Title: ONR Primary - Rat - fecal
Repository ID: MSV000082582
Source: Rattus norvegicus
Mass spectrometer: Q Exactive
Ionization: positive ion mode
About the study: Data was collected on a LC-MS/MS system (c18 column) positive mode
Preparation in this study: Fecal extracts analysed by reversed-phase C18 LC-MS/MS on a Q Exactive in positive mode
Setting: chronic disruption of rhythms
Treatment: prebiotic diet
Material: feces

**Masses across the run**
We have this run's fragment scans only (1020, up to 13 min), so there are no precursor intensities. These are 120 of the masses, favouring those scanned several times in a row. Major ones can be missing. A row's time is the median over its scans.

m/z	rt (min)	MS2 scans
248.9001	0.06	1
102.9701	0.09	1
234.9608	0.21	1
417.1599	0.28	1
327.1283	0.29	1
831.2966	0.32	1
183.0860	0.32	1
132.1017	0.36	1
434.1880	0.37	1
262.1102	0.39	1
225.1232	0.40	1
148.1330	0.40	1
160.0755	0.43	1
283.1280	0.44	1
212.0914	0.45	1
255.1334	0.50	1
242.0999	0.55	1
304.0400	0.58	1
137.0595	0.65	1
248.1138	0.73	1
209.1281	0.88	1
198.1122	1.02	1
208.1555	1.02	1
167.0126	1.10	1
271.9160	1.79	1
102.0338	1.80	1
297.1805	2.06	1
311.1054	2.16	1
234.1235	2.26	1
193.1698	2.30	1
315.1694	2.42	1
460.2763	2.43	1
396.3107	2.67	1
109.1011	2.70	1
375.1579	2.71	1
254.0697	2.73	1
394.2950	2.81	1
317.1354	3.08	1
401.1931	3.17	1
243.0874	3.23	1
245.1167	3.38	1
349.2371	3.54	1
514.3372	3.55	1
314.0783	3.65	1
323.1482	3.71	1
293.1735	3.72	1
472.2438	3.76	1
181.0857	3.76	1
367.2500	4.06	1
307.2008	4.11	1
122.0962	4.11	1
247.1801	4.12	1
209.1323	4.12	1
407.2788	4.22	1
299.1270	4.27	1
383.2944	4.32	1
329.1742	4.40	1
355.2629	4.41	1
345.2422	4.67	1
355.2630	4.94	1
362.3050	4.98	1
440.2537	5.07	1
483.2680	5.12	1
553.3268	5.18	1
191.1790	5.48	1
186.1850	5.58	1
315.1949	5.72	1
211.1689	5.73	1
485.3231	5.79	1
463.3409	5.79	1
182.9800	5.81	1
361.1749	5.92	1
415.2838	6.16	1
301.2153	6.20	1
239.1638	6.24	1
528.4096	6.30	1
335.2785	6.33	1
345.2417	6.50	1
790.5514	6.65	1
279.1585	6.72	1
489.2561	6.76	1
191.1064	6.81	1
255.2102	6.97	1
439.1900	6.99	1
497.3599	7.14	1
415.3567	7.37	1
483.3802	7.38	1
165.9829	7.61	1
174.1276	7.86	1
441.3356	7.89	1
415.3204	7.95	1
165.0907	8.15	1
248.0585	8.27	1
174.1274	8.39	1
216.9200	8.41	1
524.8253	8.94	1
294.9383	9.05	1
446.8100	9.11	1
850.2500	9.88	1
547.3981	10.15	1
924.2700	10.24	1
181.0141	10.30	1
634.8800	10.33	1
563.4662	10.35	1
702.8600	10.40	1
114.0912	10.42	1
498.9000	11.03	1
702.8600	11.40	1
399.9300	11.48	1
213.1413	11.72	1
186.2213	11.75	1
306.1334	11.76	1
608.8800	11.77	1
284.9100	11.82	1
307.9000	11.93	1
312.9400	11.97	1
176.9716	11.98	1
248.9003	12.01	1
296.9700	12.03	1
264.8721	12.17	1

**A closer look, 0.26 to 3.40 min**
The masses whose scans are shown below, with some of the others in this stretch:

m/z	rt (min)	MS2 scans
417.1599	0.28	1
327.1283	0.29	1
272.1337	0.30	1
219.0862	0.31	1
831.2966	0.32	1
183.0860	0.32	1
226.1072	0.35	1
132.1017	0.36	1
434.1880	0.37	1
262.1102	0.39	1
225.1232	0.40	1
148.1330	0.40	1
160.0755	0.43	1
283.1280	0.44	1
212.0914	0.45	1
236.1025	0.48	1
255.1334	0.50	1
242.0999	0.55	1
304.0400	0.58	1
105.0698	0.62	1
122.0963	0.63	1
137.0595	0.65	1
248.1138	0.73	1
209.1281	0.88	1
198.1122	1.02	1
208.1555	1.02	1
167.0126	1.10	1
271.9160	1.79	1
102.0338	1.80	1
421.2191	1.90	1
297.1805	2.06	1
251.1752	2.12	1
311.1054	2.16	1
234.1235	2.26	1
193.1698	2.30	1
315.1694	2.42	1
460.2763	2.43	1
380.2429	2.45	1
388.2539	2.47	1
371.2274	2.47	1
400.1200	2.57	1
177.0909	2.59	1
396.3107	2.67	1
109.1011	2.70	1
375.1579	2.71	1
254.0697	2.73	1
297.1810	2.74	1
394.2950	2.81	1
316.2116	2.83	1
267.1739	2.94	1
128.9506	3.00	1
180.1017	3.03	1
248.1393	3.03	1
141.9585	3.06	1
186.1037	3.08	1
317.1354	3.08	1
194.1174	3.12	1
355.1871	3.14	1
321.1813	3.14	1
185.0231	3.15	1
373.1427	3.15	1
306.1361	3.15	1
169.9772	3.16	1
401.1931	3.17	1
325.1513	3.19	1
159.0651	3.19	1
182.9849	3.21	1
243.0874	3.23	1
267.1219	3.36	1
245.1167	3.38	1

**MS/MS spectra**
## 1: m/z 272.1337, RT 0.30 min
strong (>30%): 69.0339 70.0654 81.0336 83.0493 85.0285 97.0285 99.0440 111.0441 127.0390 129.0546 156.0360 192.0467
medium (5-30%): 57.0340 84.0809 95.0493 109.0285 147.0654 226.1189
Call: Composition C9H22NO8+; not identified further.

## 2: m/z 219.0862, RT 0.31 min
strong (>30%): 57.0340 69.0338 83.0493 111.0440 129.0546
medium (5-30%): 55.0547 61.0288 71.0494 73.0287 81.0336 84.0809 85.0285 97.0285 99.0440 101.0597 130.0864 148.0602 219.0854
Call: Peaks explained: 129.0546 C6H9O3+, 83.0493 C5H7O+, 69.0338 C4H5O+. Ion C9H15O6+; neutral C9H14O6, RDBE 3; structure open.

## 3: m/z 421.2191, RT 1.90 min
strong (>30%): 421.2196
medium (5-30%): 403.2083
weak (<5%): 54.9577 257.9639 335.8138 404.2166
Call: Composition C21H34NaO7+; not identified further.

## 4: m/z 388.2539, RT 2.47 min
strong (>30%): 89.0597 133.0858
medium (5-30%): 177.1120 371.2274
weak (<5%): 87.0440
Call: Octaethylene glycol, OCCOCCOCCOCCOCCOCCOCCOCCO; C16H34O9, [M+NH4]+. No standard was run. Class: Organooxygen compounds.
Candidates for C16H34O9 [M+NH4]+, with the chance of each:
- Octaethylene glycol, OCCOCCOCCOCCOCCOCCOCCOCCO: 91%
- not listed: 9%

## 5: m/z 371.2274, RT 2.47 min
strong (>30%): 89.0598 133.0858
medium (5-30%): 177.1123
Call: Appears at about the same time as scan 4, and together they fit one molecule, C16H34O9, as [M+NH4]+ there and [M+H]+ here. So this ion is probably C16H35O9+.

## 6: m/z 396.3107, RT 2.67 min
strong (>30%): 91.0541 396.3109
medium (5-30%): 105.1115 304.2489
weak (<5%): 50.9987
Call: Fragment formulas: 304.2489 C16H34NO4+, 91.0541 C7H7+. Composition C23H42NO4+; not identified further.

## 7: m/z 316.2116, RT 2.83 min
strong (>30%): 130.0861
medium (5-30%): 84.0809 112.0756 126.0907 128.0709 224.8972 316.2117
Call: Peaks explained: 130.0861 C6H12NO2+, 84.0809 C5H10N+. C16H30NO5+; most likely C16H29NO5 as [M+H]+. No structure assigned.

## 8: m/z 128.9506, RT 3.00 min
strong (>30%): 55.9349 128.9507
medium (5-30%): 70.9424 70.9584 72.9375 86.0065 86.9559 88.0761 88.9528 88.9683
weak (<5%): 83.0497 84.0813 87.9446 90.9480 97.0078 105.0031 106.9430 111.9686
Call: Reads as inorganic or metal-containing ion.

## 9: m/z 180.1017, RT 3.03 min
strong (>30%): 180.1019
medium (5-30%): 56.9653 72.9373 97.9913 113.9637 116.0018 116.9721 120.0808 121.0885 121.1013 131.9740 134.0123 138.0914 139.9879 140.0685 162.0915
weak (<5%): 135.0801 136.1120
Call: Composition C10H14NO2+; not identified further. This scan alone may not settle the call.

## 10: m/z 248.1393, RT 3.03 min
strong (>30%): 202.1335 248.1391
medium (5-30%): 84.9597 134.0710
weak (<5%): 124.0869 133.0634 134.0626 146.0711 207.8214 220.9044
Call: Fragment formulas: 202.1335 C12H16N3+, 134.0710 C7H8N3+. C13H18N3O2+; most likely C13H17N3O2 as [M+H]+. No structure assigned.
Candidates for C13H17N3O2 [M+H]+, with the chance of each:
- 2-(1H-benzimidazol-2-ylamino)-3-methylpentanoic acid, CCC(C)C(Nc1nc2ccccc2[nH]1)C(=O)O: 21%
- 2-(1H-benzimidazol-2-ylamino)-4-methylpentanoic acid, CC(C)CC(Nc1nc2ccccc2[nH]1)C(=O)O: 7%
- not listed: 72%

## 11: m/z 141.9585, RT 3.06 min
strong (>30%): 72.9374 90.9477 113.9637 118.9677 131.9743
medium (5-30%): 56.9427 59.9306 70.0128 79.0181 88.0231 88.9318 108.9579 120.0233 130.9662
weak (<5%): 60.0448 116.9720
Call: Reads as inorganic or metal-containing ion.

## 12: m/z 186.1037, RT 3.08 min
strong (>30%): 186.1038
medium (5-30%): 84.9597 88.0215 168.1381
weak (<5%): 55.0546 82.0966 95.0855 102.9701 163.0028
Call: Fragments with one fitting formula: 95.0855 C7H11+, 55.0546 C4H7+.

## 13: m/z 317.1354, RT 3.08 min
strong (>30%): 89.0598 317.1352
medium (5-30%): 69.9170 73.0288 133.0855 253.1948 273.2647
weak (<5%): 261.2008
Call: Composition C16H22NaO5+; not identified further. This scan alone may not settle the call.

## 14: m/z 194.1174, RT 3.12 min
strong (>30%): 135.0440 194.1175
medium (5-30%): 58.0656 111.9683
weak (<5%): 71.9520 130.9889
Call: Fragment formulas: 135.0440 C8H7O2+, 58.0656 C3H8N+. Tentatively (4-carboxyphenyl)methyl-trimethylazanium, C[N+](C)(C)Cc1ccc(C(=O)O)cc1 or a related isomer (C11H16NO2, [M]+).
Candidates for C11H16NO2 [M]+, with the chance of each:
- (4-carboxyphenyl)methyl-trimethylazanium, C[N+](C)(C)Cc1ccc(C(=O)O)cc1: 48%
- (3-carboxyphenyl)methyl-trimethylazanium, C[N+](C)(C)Cc1cccc(C(=O)O)c1: 6%
- not listed: 46%

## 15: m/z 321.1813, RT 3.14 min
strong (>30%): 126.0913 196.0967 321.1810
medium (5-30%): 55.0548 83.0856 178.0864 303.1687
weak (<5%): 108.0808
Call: Assigned ions: 196.0967 C10H14NO3+, 178.0864 C10H12NO2+, 126.0913 C7H12NO+, 83.0856 C6H11+, 55.0548 C4H7+. Tentative composition C17H25N2O4+.

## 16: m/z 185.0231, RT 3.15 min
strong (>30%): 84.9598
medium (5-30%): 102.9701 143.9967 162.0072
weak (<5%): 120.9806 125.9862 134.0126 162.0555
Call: Probably not a sample metabolite as such: calcium adduct ion, CaC5H9N2O3+.

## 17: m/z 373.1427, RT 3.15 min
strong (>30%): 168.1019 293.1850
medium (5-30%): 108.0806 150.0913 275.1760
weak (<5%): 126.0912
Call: Formula candidates: C16H25N2O6S+ 0.51. If right, neutral C16H24N2O6S, [M+H]+. If C16H25N2O6S+: assigned product ions: 293.1850 C16H25N2O3+, 168.1019 C9H14NO2+, 150.0913 C9H12NO+, 108.0806 C7H10N+.

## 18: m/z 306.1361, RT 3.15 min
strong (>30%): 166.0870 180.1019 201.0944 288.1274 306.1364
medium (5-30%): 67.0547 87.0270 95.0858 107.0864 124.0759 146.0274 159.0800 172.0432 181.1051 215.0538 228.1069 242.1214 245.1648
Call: C13H24NO5S+; most likely C13H23NO5S as [M+H]+. No structure assigned. This scan alone may not settle the call.

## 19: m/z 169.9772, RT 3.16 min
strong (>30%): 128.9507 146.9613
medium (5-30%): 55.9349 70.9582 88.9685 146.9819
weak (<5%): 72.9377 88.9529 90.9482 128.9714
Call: Reads as inorganic or metal-containing ion.

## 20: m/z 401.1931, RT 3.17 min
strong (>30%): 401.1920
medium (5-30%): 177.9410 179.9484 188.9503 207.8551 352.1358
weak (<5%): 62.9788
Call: Tentative composition C21H30NaO6+. This scan alone may not settle the call.

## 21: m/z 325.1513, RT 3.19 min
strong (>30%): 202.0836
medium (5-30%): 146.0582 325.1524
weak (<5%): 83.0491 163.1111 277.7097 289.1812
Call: Tentative composition C17H22N2NaO3+. This scan alone may not settle the call.

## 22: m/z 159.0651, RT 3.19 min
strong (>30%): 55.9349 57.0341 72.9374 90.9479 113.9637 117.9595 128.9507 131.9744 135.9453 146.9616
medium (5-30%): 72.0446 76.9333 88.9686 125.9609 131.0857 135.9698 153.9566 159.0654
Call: Tentative composition C7H11O4+. This scan alone may not settle the call. Much of the strong signal is not assigned to this ion.

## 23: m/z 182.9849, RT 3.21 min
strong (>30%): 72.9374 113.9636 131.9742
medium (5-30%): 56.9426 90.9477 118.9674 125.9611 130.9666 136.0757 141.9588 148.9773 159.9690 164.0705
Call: Reads as inorganic or metal-containing ion.

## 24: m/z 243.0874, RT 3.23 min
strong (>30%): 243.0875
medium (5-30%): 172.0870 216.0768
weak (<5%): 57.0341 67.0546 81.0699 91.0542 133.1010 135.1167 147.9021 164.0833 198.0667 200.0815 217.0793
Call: Fragments: 216.0768 C11H10N3O2+, 200.0815 C11H10N3O+, 172.0870 C10H10N3+. [M+H]+ of C12H10N4O2, probably lumichrome, Cc1cc2nc3[nH]c(=O)[nH]c(=O)c3nc2cc1C.
Candidates for C12H10N4O2 [M+H]+, with the chance of each:
- lumichrome, Cc1cc2nc3[nH]c(=O)[nH]c(=O)c3nc2cc1C: 89%
- not listed: 11%

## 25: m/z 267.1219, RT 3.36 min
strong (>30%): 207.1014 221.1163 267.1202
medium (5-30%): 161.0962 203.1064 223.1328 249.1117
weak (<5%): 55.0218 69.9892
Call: Fragments: 249.1117 C14H17O4+, 223.1328 C13H19O3+, 221.1163 C13H17O3+, 207.1014 C12H15O3+, 203.1064 C13H15O2+, 161.0962 C11H13O+. C14H19O5+; most likely C14H18O5 as [M+H]+. No structure assigned.
Candidates for C14H18O5 [M+H]+, with the chance of each:
- Cc1c(C=CCCC(=O)O)oc(CCC(=O)O)c1C (in silico): 17%
- not listed: 83%

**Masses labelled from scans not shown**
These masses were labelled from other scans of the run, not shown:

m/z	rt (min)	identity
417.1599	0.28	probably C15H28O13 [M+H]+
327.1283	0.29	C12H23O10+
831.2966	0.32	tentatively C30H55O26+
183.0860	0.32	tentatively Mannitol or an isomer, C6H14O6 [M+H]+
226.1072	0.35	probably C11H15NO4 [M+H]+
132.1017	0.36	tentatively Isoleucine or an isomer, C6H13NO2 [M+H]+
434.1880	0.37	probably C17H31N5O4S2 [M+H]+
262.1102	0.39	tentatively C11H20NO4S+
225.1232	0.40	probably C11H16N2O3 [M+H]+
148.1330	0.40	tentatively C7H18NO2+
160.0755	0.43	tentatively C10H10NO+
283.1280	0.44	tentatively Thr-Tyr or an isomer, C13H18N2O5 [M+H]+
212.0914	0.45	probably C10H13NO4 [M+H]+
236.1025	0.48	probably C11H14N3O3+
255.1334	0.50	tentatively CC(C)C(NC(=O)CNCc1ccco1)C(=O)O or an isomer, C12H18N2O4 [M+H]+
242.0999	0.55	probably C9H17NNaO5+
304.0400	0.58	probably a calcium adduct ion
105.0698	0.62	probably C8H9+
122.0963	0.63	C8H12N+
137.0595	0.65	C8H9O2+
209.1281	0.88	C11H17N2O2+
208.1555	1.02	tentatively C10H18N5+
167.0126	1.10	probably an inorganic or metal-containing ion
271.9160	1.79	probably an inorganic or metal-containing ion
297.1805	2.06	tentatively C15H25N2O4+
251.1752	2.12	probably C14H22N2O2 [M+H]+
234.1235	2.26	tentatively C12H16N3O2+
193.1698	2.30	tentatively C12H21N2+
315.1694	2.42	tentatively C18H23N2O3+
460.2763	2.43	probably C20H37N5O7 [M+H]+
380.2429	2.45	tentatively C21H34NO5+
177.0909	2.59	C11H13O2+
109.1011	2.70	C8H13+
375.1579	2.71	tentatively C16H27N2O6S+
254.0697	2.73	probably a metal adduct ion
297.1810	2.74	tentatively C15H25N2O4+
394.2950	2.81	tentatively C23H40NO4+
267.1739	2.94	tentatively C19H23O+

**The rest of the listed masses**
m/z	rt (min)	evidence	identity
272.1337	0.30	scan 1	C9H22NO8+
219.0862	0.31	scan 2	C9H15O6+
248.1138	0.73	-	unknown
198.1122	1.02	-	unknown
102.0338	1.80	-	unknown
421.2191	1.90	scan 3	C21H34NaO7+
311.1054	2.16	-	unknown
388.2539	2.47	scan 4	Octaethylene glycol, C16H34O9 [M+NH4]+, usually a lab contaminant
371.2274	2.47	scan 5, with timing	probably [M+H]+ of the molecule that gives 388.2539 (Octaethylene glycol), usually a lab contaminant
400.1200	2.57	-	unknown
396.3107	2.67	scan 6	C23H42NO4+
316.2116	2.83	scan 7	probably C16H29NO5 [M+H]+
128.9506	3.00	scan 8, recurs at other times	probably an inorganic or metal-containing ion (perhaps background, or a peak's tail)
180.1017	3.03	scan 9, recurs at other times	probably C10H14NO2+ (perhaps background, or a peak's tail)
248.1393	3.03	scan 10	probably C13H17N3O2 [M+H]+
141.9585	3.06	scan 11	probably an inorganic or metal-containing ion
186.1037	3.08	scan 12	unknown
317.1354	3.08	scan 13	probably C16H22NaO5+
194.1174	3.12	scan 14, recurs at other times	tentatively (4-carboxyphenyl)methyl-trimethylazanium or an isomer, C11H16NO2 [M]+, usually a lab contaminant (perhaps background, or a peak's tail)
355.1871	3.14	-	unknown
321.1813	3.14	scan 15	tentatively C17H25N2O4+
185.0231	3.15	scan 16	probably a calcium adduct ion
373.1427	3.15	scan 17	unknown
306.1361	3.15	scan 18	probably C13H23NO5S [M+H]+
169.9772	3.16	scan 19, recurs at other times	probably an inorganic or metal-containing ion (perhaps background, or a peak's tail)
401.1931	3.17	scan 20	tentatively C21H30NaO6+
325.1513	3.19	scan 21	tentatively C17H22N2NaO3+
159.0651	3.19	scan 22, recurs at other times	tentatively C7H11O4+ (the spectrum may be mixed) (perhaps background, or a peak's tail)
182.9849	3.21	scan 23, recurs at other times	probably an inorganic or metal-containing ion (perhaps background, or a peak's tail)
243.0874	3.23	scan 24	likely lumichrome, C12H10N4O2 [M+H]+
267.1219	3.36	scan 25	probably C14H18O5 [M+H]+
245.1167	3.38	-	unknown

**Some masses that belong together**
- At 2.47 min, 2 masses probably come from one molecule, Octaethylene glycol (C16H34O9), usually a lab contaminant: 388.2539 [M+NH4]+ and 371.2274 [M+H]+.